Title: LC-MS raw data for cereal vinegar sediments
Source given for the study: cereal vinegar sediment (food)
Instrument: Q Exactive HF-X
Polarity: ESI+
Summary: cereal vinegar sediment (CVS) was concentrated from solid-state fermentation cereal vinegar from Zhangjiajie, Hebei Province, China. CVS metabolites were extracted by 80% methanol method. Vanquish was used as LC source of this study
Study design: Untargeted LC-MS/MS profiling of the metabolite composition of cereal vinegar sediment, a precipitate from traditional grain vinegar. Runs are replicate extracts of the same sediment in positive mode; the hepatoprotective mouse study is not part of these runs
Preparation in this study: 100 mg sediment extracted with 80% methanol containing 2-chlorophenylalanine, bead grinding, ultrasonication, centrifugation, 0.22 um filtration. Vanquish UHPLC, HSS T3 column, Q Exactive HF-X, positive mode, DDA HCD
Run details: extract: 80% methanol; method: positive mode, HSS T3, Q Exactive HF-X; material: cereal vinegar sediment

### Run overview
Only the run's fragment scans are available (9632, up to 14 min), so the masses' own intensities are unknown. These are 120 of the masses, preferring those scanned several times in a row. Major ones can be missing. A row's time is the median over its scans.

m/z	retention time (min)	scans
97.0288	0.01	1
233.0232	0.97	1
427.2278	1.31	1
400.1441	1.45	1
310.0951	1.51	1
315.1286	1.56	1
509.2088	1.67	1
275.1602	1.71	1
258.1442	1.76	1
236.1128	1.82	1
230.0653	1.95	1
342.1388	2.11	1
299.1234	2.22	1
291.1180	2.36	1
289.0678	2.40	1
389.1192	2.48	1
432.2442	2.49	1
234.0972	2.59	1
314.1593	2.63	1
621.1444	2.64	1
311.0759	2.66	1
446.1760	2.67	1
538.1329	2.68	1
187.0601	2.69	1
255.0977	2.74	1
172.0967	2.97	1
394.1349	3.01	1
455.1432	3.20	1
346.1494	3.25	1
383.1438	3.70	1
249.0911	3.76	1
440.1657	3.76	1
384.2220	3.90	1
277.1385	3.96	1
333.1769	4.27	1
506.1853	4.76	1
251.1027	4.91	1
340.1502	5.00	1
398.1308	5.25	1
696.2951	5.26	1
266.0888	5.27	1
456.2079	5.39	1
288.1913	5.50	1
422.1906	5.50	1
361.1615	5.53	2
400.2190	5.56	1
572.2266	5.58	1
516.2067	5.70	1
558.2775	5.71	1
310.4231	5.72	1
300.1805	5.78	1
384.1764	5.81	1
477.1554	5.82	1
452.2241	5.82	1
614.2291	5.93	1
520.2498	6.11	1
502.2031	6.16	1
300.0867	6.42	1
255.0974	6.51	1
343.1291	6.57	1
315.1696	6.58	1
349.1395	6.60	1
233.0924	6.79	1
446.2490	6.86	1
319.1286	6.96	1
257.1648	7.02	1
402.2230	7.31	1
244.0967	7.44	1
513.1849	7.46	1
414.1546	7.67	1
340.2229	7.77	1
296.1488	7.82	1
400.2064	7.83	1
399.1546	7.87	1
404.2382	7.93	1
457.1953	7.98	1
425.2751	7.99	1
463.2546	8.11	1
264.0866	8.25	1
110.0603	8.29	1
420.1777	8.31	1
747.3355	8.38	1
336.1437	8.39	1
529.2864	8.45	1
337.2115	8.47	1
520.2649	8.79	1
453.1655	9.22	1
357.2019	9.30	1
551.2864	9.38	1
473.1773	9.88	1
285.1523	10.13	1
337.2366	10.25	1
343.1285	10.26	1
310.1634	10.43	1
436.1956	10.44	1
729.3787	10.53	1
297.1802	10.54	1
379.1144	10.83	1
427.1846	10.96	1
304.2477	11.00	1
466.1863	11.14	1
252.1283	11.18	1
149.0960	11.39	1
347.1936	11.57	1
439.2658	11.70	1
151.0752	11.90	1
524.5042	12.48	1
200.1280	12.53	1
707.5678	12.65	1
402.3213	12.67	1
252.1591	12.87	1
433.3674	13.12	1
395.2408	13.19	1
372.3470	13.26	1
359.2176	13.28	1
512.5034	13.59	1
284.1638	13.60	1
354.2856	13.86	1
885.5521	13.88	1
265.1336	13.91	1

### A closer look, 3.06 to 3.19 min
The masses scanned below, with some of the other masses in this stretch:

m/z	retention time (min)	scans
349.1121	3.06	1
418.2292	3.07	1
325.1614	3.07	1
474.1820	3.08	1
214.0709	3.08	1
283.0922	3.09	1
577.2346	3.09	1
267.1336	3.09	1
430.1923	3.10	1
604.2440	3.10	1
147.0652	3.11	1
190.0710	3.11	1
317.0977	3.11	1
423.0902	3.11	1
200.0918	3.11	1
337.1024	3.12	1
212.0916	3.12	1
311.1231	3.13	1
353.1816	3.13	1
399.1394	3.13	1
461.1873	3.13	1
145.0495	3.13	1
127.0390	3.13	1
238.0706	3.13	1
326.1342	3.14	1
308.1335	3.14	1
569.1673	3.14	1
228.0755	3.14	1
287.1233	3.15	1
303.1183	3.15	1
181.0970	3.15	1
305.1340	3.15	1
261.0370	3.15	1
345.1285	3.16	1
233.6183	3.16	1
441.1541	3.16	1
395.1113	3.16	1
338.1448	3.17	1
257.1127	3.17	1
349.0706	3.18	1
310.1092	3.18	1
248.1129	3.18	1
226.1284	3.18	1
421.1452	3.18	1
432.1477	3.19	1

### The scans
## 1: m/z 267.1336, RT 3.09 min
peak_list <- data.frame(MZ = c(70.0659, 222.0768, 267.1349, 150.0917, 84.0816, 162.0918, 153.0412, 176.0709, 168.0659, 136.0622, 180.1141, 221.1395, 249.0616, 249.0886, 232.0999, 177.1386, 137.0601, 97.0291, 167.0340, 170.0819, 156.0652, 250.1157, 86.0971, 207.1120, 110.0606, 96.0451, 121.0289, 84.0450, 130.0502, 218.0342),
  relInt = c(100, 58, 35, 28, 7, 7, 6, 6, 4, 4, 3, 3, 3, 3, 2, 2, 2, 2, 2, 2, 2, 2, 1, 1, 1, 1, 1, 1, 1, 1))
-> Tentative composition C13H19N2O4+.
Assigned peaks:
  m/z 70.0659 C4H8N+
  m/z 84.0816 C5H10N+
  m/z 150.0917 C9H12NO+
  m/z 162.0918 C10H12NO+
  m/z 176.0709 C10H10NO2+
  m/z 222.0768 C11H12NO4+
  m/z 267.1349 precursor

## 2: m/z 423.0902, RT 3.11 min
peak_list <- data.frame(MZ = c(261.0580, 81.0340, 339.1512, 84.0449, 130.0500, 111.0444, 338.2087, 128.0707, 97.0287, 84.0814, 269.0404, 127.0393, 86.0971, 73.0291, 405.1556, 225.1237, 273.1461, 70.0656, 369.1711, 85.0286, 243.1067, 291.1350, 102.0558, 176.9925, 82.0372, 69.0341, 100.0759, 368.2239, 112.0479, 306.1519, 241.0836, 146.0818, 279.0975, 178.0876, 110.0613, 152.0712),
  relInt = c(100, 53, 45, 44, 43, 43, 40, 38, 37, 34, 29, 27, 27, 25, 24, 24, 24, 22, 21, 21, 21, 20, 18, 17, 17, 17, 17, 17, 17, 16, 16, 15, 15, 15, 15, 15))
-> Fragments with one fitting formula: 152.0712 C8H10NO2+, 146.0818 C6H12NO3+, 130.0500 C5H8NO3+, 128.0707 C6H10NO2+, 127.0393 C6H7O3+, 111.0444 C6H7O2+, 102.0558 C4H8NO2+, 100.0759 C5H10NO+, 97.0287 C5H5O2+, 86.0971 C5H12N+, 85.0286 C4H5O2+, 84.0814 C5H10N+, 84.0449 C4H6NO+, 81.0340 C5H5O+, 73.0291 C3H5O2+, 70.0656 C4H8N+, 69.0341 C4H5O+. Commonly read as 86.0971 (leucine or isoleucine immonium), 84.0814 (lysine or pipecolate immonium), 84.0449 (glutamate or glutamine fragment), though other structures fit.

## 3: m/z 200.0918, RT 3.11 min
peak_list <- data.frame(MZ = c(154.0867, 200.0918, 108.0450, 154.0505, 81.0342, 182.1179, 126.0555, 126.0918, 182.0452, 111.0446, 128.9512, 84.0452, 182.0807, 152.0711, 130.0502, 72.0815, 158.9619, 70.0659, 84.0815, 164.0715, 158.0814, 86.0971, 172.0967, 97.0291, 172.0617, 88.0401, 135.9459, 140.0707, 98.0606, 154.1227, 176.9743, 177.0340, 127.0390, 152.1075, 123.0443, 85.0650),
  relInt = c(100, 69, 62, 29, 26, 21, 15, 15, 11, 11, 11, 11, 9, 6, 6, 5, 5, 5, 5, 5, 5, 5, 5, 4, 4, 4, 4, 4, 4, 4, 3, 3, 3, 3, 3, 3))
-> Composition C9H14NO4+; not identified further.
Assigned peaks:
  m/z 70.0659 C4H8N+
  m/z 72.0815 C4H10N+
  m/z 81.0342 C5H5O+
  m/z 84.0452 C4H6NO+
  m/z 84.0815 C5H10N+
  m/z 86.0971 C5H12N+
  m/z 88.0401 C3H6NO2+
  m/z 97.0291 C5H5O2+
  m/z 108.0450 C6H6NO+
  m/z 111.0446 C6H7O2+
  m/z 126.0555 C6H8NO2+
  m/z 126.0918 C7H12NO+
  m/z 130.0502 C5H8NO3+
  m/z 152.0711 C8H10NO2+
  m/z 154.0505 C7H8NO3+
  m/z 154.0867 C8H12NO2+
  m/z 158.0814 C7H12NO3+
  m/z 164.0715 C9H10NO2+
  m/z 172.0617 C7H10NO4+
  m/z 172.0967 C8H14NO3+
  m/z 200.0918 precursor

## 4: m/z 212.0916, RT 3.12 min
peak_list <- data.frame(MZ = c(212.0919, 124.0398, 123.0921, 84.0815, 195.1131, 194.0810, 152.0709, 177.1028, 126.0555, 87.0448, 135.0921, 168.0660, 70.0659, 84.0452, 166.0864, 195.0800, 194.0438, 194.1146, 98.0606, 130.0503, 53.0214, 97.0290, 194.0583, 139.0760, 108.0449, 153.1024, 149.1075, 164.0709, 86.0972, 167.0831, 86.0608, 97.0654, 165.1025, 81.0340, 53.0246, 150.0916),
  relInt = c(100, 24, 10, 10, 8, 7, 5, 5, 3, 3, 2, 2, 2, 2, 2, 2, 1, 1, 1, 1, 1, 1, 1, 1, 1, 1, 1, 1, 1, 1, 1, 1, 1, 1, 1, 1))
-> C10H14NO4+; most likely C10H13NO4 as [M+H]+. No structure assigned.
Assigned peaks:
  m/z 70.0659 C4H8N+
  m/z 84.0452 C4H6NO+
  m/z 84.0815 C5H10N+
  m/z 87.0448 C4H7O2+
  m/z 97.0290 C5H5O2+
  m/z 98.0606 C5H8NO+
  m/z 108.0449 C6H6NO+
  m/z 124.0398 C6H6NO2+
  m/z 126.0555 C6H8NO2+
  m/z 130.0503 C5H8NO3+
  m/z 139.0760 C8H11O2+
  m/z 152.0709 C8H10NO2+
  m/z 166.0864 C9H12NO2+
  m/z 168.0660 C8H10NO3+
  m/z 212.0919 precursor

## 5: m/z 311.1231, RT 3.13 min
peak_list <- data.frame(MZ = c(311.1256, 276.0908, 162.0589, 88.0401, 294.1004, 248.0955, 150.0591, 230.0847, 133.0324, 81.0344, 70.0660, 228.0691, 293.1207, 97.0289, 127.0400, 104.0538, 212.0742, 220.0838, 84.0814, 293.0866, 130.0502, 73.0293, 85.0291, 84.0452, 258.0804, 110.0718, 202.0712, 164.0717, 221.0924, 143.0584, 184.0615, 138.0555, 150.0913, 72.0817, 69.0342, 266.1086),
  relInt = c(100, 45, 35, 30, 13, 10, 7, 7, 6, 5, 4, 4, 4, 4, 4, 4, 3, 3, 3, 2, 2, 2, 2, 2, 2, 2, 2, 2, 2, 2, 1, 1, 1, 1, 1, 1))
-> Tentative composition C14H19N2O6+. This ion alone may not settle the call.

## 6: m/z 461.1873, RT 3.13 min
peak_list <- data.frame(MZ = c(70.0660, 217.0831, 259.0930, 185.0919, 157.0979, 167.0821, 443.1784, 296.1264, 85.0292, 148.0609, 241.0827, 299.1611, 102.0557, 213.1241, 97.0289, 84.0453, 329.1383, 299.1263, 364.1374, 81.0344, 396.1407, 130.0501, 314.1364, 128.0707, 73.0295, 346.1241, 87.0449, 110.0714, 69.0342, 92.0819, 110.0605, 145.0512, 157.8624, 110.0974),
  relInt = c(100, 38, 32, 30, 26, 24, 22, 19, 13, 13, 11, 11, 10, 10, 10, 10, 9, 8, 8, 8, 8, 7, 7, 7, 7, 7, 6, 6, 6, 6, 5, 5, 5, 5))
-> C18H29N4O10+; most likely C18H28N4O10 as [M+H]+. No structure assigned.
Assigned peaks:
  m/z 69.0342 C4H5O+
  m/z 70.0660 C4H8N+
  m/z 73.0295 C3H5O2+
  m/z 81.0344 C5H5O+
  m/z 84.0453 C4H6NO+
  m/z 85.0292 C4H5O2+
  m/z 87.0449 C4H7O2+
  m/z 97.0289 C5H5O2+
  m/z 102.0557 C4H8NO2+
  m/z 110.0605 C6H8NO+
  m/z 110.0714 C5H8N3+
  m/z 110.0974 C7H12N+
  m/z 128.0707 C6H10NO2+
  m/z 130.0501 C5H8NO3+
  m/z 148.0609 C5H10NO4+
  m/z 157.0979 C7H13N2O2+
  m/z 167.0821 C8H11N2O2+
  m/z 185.0919 C8H13N2O3+
  m/z 213.1241 C10H17N2O3+
  m/z 217.0831 C8H13N2O5+
  m/z 241.0827 C10H13N2O5+
  m/z 259.0930 C10H15N2O6+
  m/z 299.1611 C14H23N2O5+
  m/z 314.1364 C13H20N3O6+
  m/z 364.1374 C13H22N3O9+
  m/z 396.1407 C17H22N3O8+
  m/z 443.1784 C18H27N4O9+

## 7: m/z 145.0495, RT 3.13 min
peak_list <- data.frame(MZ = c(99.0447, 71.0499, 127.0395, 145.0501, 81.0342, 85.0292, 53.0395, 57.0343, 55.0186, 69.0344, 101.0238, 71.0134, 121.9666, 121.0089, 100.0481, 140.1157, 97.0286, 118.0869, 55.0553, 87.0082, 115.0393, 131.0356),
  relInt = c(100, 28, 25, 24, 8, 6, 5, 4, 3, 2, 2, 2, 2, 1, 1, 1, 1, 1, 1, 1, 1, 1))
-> Composition C6H9O4+; not identified further. May be an in-source fragment.
Assigned peaks:
  m/z 53.0395 C4H5+
  m/z 71.0499 C4H7O+
  m/z 81.0342 C5H5O+
  m/z 85.0292 C4H5O2+
  m/z 99.0447 C5H7O2+
  m/z 127.0395 C6H7O3+
  m/z 145.0501 precursor

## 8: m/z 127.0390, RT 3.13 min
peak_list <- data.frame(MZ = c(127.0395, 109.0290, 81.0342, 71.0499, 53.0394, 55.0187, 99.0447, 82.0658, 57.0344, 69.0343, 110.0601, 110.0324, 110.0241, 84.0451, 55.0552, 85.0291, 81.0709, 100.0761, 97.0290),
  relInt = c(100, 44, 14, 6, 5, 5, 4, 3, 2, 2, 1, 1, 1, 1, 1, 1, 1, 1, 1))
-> Composition C6H7O3+; not identified further.
Assigned peaks:
  m/z 53.0394 C4H5+
  m/z 55.0187 C3H3O+
  m/z 71.0499 C4H7O+
  m/z 81.0342 C5H5O+
  m/z 99.0447 C5H7O2+
  m/z 109.0290 C6H5O2+
  m/z 127.0395 precursor

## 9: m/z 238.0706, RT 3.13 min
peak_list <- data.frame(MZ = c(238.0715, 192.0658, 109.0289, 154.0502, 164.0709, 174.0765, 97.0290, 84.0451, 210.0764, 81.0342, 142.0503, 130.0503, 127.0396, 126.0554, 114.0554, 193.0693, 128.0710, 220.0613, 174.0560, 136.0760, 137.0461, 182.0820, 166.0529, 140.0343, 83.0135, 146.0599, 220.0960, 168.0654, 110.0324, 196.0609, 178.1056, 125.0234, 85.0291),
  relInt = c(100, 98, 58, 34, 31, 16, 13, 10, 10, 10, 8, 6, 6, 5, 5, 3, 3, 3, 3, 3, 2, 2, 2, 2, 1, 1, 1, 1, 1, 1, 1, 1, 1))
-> Composition C11H12NO5+; not identified further. Class: Carboxylic acids and derivatives.
Assigned peaks:
  m/z 81.0342 C5H5O+
  m/z 84.0451 C4H6NO+
  m/z 97.0290 C5H5O2+
  m/z 109.0289 C6H5O2+
  m/z 114.0554 C5H8NO2+
  m/z 126.0554 C6H8NO2+
  m/z 127.0396 C6H7O3+
  m/z 130.0503 C5H8NO3+
  m/z 142.0503 C6H8NO3+
  m/z 154.0502 C7H8NO3+
  m/z 164.0709 C9H10NO2+
  m/z 192.0658 C10H10NO3+
  m/z 210.0764 C10H12NO4+
  m/z 238.0715 precursor

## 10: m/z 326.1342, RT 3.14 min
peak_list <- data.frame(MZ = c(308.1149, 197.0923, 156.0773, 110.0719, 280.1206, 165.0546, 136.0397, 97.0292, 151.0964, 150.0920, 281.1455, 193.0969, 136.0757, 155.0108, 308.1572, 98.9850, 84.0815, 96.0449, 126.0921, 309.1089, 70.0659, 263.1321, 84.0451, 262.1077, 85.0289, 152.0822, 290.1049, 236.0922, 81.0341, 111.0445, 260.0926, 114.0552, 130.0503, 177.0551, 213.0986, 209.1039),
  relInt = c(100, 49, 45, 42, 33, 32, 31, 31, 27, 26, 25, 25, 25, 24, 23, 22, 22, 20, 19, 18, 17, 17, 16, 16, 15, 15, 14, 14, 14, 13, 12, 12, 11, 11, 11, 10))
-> Mass differences fit NH3 to 309.1089, C5H7NO3 to 197.0923. Fragments with one fitting formula: 156.0773 C6H10N3O2+, 152.0822 C7H10N3O+, 150.0920 C9H12NO+, 130.0503 C5H8NO3+, 126.0921 C7H12NO+, 114.0552 C5H8NO2+, 111.0445 C6H7O2+, 110.0719 C5H8N3+, 97.0292 C5H5O2+, 96.0449 C5H6NO+, 85.0289 C4H5O2+, 84.0815 C5H10N+, 84.0451 C4H6NO+, 81.0341 C5H5O+, 70.0659 C4H8N+. Commonly read as 110.0719 (histidine immonium), 84.0815 (lysine or pipecolate immonium), 84.0451 (glutamate or glutamine fragment), though other structures fit.

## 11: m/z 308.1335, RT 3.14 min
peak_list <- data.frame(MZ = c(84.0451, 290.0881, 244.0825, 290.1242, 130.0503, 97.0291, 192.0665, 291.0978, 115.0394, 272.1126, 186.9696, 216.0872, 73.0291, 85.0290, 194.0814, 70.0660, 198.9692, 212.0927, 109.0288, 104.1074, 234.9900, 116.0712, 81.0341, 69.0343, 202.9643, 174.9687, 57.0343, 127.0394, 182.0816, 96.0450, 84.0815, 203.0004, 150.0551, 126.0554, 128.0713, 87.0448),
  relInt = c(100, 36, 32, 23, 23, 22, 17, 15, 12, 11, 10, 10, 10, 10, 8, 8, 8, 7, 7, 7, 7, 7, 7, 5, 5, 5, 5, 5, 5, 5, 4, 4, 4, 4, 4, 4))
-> Composition C12H22NO8+; not identified further.
Assigned peaks:
  m/z 57.0343 C3H5O+
  m/z 69.0343 C4H5O+
  m/z 70.0660 C4H8N+
  m/z 73.0291 C3H5O2+
  m/z 81.0341 C5H5O+
  m/z 84.0451 C4H6NO+
  m/z 84.0815 C5H10N+
  m/z 85.0290 C4H5O2+
  m/z 96.0450 C5H6NO+
  m/z 97.0291 C5H5O2+
  m/z 104.1074 C5H14NO+
  m/z 109.0288 C6H5O2+
  m/z 115.0394 C5H7O3+
  m/z 116.0712 C5H10NO2+
  m/z 126.0554 C6H8NO2+
  m/z 127.0394 C6H7O3+
  m/z 130.0503 C5H8NO3+
  m/z 150.0551 C8H8NO2+
  m/z 182.0816 C9H12NO3+
  m/z 192.0665 C10H10NO3+
  m/z 194.0814 C10H12NO3+
  m/z 212.0927 C10H14NO4+
  m/z 216.0872 C9H14NO5+
  m/z 244.0825 C10H14NO6+
  m/z 290.1242 C12H20NO7+

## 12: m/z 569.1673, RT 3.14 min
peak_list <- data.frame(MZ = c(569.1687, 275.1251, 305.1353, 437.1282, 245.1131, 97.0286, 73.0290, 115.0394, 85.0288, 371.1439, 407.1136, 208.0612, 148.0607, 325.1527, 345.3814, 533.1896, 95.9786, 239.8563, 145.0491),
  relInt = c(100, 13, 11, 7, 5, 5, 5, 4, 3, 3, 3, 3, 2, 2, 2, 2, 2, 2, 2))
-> Mass differences fit C5H8O4 to 437.1282. Fragments with one fitting formula: 115.0394 C5H7O3+, 97.0286 C5H5O2+, 85.0288 C4H5O2+, 73.0290 C3H5O2+.

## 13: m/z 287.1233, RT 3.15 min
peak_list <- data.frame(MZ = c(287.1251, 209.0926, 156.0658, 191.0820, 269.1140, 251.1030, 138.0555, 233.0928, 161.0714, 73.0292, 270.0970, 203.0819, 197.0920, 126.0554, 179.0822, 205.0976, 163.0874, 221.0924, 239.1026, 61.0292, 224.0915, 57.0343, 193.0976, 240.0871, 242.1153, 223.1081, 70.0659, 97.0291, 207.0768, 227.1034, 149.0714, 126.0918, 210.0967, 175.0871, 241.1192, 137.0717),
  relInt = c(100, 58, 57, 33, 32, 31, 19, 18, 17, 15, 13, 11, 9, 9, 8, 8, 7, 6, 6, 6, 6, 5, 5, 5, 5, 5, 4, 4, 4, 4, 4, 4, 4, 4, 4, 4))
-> Composition C12H19N2O6+; not identified further.
Assigned peaks:
  m/z 57.0343 C3H5O+
  m/z 61.0292 C2H5O2+
  m/z 70.0659 C4H8N+
  m/z 73.0292 C3H5O2+
  m/z 97.0291 C5H5O2+
  m/z 126.0554 C6H8NO2+
  m/z 126.0918 C7H12NO+
  m/z 137.0717 C7H9N2O+
  m/z 138.0555 C7H8NO2+
  m/z 149.0714 C8H9N2O+
  m/z 156.0658 C7H10NO3+
  m/z 161.0714 C9H9N2O+
  m/z 163.0874 C9H11N2O+
  m/z 175.0871 C10H11N2O+
  m/z 179.0822 C9H11N2O2+
  m/z 191.0820 C10H11N2O2+
  m/z 193.0976 C10H13N2O2+
  m/z 203.0819 C11H11N2O2+
  m/z 205.0976 C11H13N2O2+
  m/z 207.0768 C10H11N2O3+
  m/z 209.0926 C10H13N2O3+
  m/z 221.0924 C11H13N2O3+
  m/z 223.1081 C11H15N2O3+
  m/z 227.1034 C10H15N2O4+
  m/z 233.0928 C12H13N2O3+
  m/z 240.0871 C11H14NO5+
  m/z 241.1192 C11H17N2O4+
  m/z 251.1030 C12H15N2O4+
  m/z 269.1140 C12H17N2O5+
  m/z 287.1251 precursor

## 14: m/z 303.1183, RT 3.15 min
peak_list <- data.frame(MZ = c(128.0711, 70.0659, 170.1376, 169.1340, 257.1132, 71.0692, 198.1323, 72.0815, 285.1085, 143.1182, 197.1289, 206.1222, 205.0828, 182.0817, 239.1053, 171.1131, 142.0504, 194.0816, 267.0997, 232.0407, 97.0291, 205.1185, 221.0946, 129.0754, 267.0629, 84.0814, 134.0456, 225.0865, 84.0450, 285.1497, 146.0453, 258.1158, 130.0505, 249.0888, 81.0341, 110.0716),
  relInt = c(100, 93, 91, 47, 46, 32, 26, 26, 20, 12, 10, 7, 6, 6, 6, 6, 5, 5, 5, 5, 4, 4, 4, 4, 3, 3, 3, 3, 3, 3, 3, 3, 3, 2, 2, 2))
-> C12H19N2O7+; most likely C12H18N2O7 as [M+H]+. No structure assigned.
Assigned peaks:
  m/z 70.0659 C4H8N+
  m/z 72.0815 C4H10N+
  m/z 97.0291 C5H5O2+
  m/z 128.0711 C6H10NO2+
  m/z 142.0504 C6H8NO3+
  m/z 143.1182 C7H15N2O+
  m/z 169.1340 C9H17N2O+
  m/z 171.1131 C8H15N2O2+
  m/z 182.0817 C9H12NO3+
  m/z 194.0816 C10H12NO3+
  m/z 197.1289 C10H17N2O2+
  m/z 205.0828 C7H13N2O5+
  m/z 267.0997 C12H15N2O5+
  m/z 285.1085 C12H17N2O6+

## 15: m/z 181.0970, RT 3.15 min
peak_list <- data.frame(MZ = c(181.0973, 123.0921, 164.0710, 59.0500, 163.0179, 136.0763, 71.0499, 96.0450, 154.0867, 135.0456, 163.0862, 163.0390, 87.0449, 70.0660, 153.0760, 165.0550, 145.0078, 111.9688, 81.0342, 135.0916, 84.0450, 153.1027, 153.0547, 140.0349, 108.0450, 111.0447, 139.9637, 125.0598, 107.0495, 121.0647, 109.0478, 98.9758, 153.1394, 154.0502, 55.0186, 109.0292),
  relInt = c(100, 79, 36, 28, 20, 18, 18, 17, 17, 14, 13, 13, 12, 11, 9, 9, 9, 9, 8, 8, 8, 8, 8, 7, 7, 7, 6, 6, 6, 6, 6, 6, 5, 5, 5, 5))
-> Composition C9H13N2O2+; not identified further.
Assigned peaks:
  m/z 55.0186 C3H3O+
  m/z 59.0500 C3H7O+
  m/z 70.0660 C4H8N+
  m/z 71.0499 C4H7O+
  m/z 81.0342 C5H5O+
  m/z 84.0450 C4H6NO+
  m/z 87.0449 C4H7O2+
  m/z 96.0450 C5H6NO+
  m/z 107.0495 C7H7O+
  m/z 108.0450 C6H6NO+
  m/z 109.0292 C6H5O2+
  m/z 111.0447 C6H7O2+
  m/z 121.0647 C8H9O+
  m/z 123.0921 C7H11N2+
  m/z 125.0598 C7H9O2+
  m/z 135.0456 C8H7O2+
  m/z 135.0916 C8H11N2+
  m/z 136.0763 C8H10NO+
  m/z 153.1027 C8H13N2O+
  m/z 154.0867 C8H12NO2+
  m/z 164.0710 C9H10NO2+
  m/z 181.0973 precursor

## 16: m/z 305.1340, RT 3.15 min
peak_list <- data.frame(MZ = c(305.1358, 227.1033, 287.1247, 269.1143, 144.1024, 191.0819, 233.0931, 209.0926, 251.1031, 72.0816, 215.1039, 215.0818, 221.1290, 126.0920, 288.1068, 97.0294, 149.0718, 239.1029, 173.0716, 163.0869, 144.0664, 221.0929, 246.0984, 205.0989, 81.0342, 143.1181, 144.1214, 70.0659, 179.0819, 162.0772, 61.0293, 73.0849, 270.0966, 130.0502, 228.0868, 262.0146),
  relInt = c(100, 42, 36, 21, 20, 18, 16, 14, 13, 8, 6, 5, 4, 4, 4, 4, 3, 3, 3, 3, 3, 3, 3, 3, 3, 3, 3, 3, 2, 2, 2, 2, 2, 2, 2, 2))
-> Composition C12H21N2O7+; not identified further. This ion alone may not settle the call.
Assigned peaks:
  m/z 61.0293 C2H5O2+
  m/z 70.0659 C4H8N+
  m/z 72.0816 C4H10N+
  m/z 81.0342 C5H5O+
  m/z 97.0294 C5H5O2+
  m/z 126.0920 C7H12NO+
  m/z 130.0502 C5H8NO3+
  m/z 143.1181 C7H15N2O+
  m/z 144.0664 C6H10NO3+
  m/z 144.1024 C7H14NO2+
  m/z 149.0718 C8H9N2O+
  m/z 162.0772 C6H12NO4+
  m/z 163.0869 C9H11N2O+
  m/z 173.0716 C10H9N2O+
  m/z 179.0819 C9H11N2O2+
  m/z 191.0819 C10H11N2O2+
  m/z 205.0989 C11H13N2O2+
  m/z 209.0926 C10H13N2O3+
  m/z 215.0818 C12H11N2O2+
  m/z 215.1039 C9H15N2O4+
  m/z 221.0929 C11H13N2O3+
  m/z 227.1033 C10H15N2O4+
  m/z 228.0868 C10H14NO5+
  m/z 233.0931 C12H13N2O3+
  m/z 239.1029 C11H15N2O4+
  m/z 246.0984 C10H16NO6+
  m/z 251.1031 C12H15N2O4+
  m/z 269.1143 C12H17N2O5+
  m/z 287.1247 C12H19N2O6+
  m/z 305.1358 precursor

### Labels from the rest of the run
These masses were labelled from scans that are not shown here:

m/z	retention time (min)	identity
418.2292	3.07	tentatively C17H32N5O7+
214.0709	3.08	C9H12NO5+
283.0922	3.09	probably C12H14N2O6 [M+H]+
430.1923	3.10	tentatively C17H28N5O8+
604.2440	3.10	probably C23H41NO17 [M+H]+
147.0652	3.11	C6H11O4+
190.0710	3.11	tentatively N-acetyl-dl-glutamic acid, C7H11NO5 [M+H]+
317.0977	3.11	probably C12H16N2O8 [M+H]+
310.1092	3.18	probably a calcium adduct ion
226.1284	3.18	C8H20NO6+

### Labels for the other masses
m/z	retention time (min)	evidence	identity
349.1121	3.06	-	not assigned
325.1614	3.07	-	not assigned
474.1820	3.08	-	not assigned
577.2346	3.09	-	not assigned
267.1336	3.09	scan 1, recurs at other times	tentatively C13H19N2O4+ (perhaps background, or a peak's tail)
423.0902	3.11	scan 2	not assigned
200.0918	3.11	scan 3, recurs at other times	C9H14NO4+ (perhaps background, or a peak's tail)
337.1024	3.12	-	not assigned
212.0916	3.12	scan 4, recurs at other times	probably C10H13NO4 [M+H]+ (perhaps background, or a peak's tail)
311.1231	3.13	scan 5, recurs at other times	tentatively C14H19N2O6+ (perhaps background, or a peak's tail)
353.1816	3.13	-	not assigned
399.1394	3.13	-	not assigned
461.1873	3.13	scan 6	probably C18H28N4O10 [M+H]+
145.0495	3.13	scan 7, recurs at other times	C6H9O4+ (perhaps background, or a peak's tail)
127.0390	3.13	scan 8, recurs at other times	C6H7O3+ (perhaps background, or a peak's tail)
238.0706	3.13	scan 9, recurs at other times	C11H12NO5+ (perhaps background, or a peak's tail)
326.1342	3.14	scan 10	not assigned
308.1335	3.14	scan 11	C12H22NO8+
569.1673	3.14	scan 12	not assigned
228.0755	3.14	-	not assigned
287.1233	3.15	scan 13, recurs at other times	C12H19N2O6+ (perhaps background, or a peak's tail)
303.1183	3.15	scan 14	probably C12H18N2O7 [M+H]+
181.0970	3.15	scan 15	C9H13N2O2+
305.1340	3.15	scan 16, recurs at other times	probably C12H21N2O7+ (perhaps background, or a peak's tail)
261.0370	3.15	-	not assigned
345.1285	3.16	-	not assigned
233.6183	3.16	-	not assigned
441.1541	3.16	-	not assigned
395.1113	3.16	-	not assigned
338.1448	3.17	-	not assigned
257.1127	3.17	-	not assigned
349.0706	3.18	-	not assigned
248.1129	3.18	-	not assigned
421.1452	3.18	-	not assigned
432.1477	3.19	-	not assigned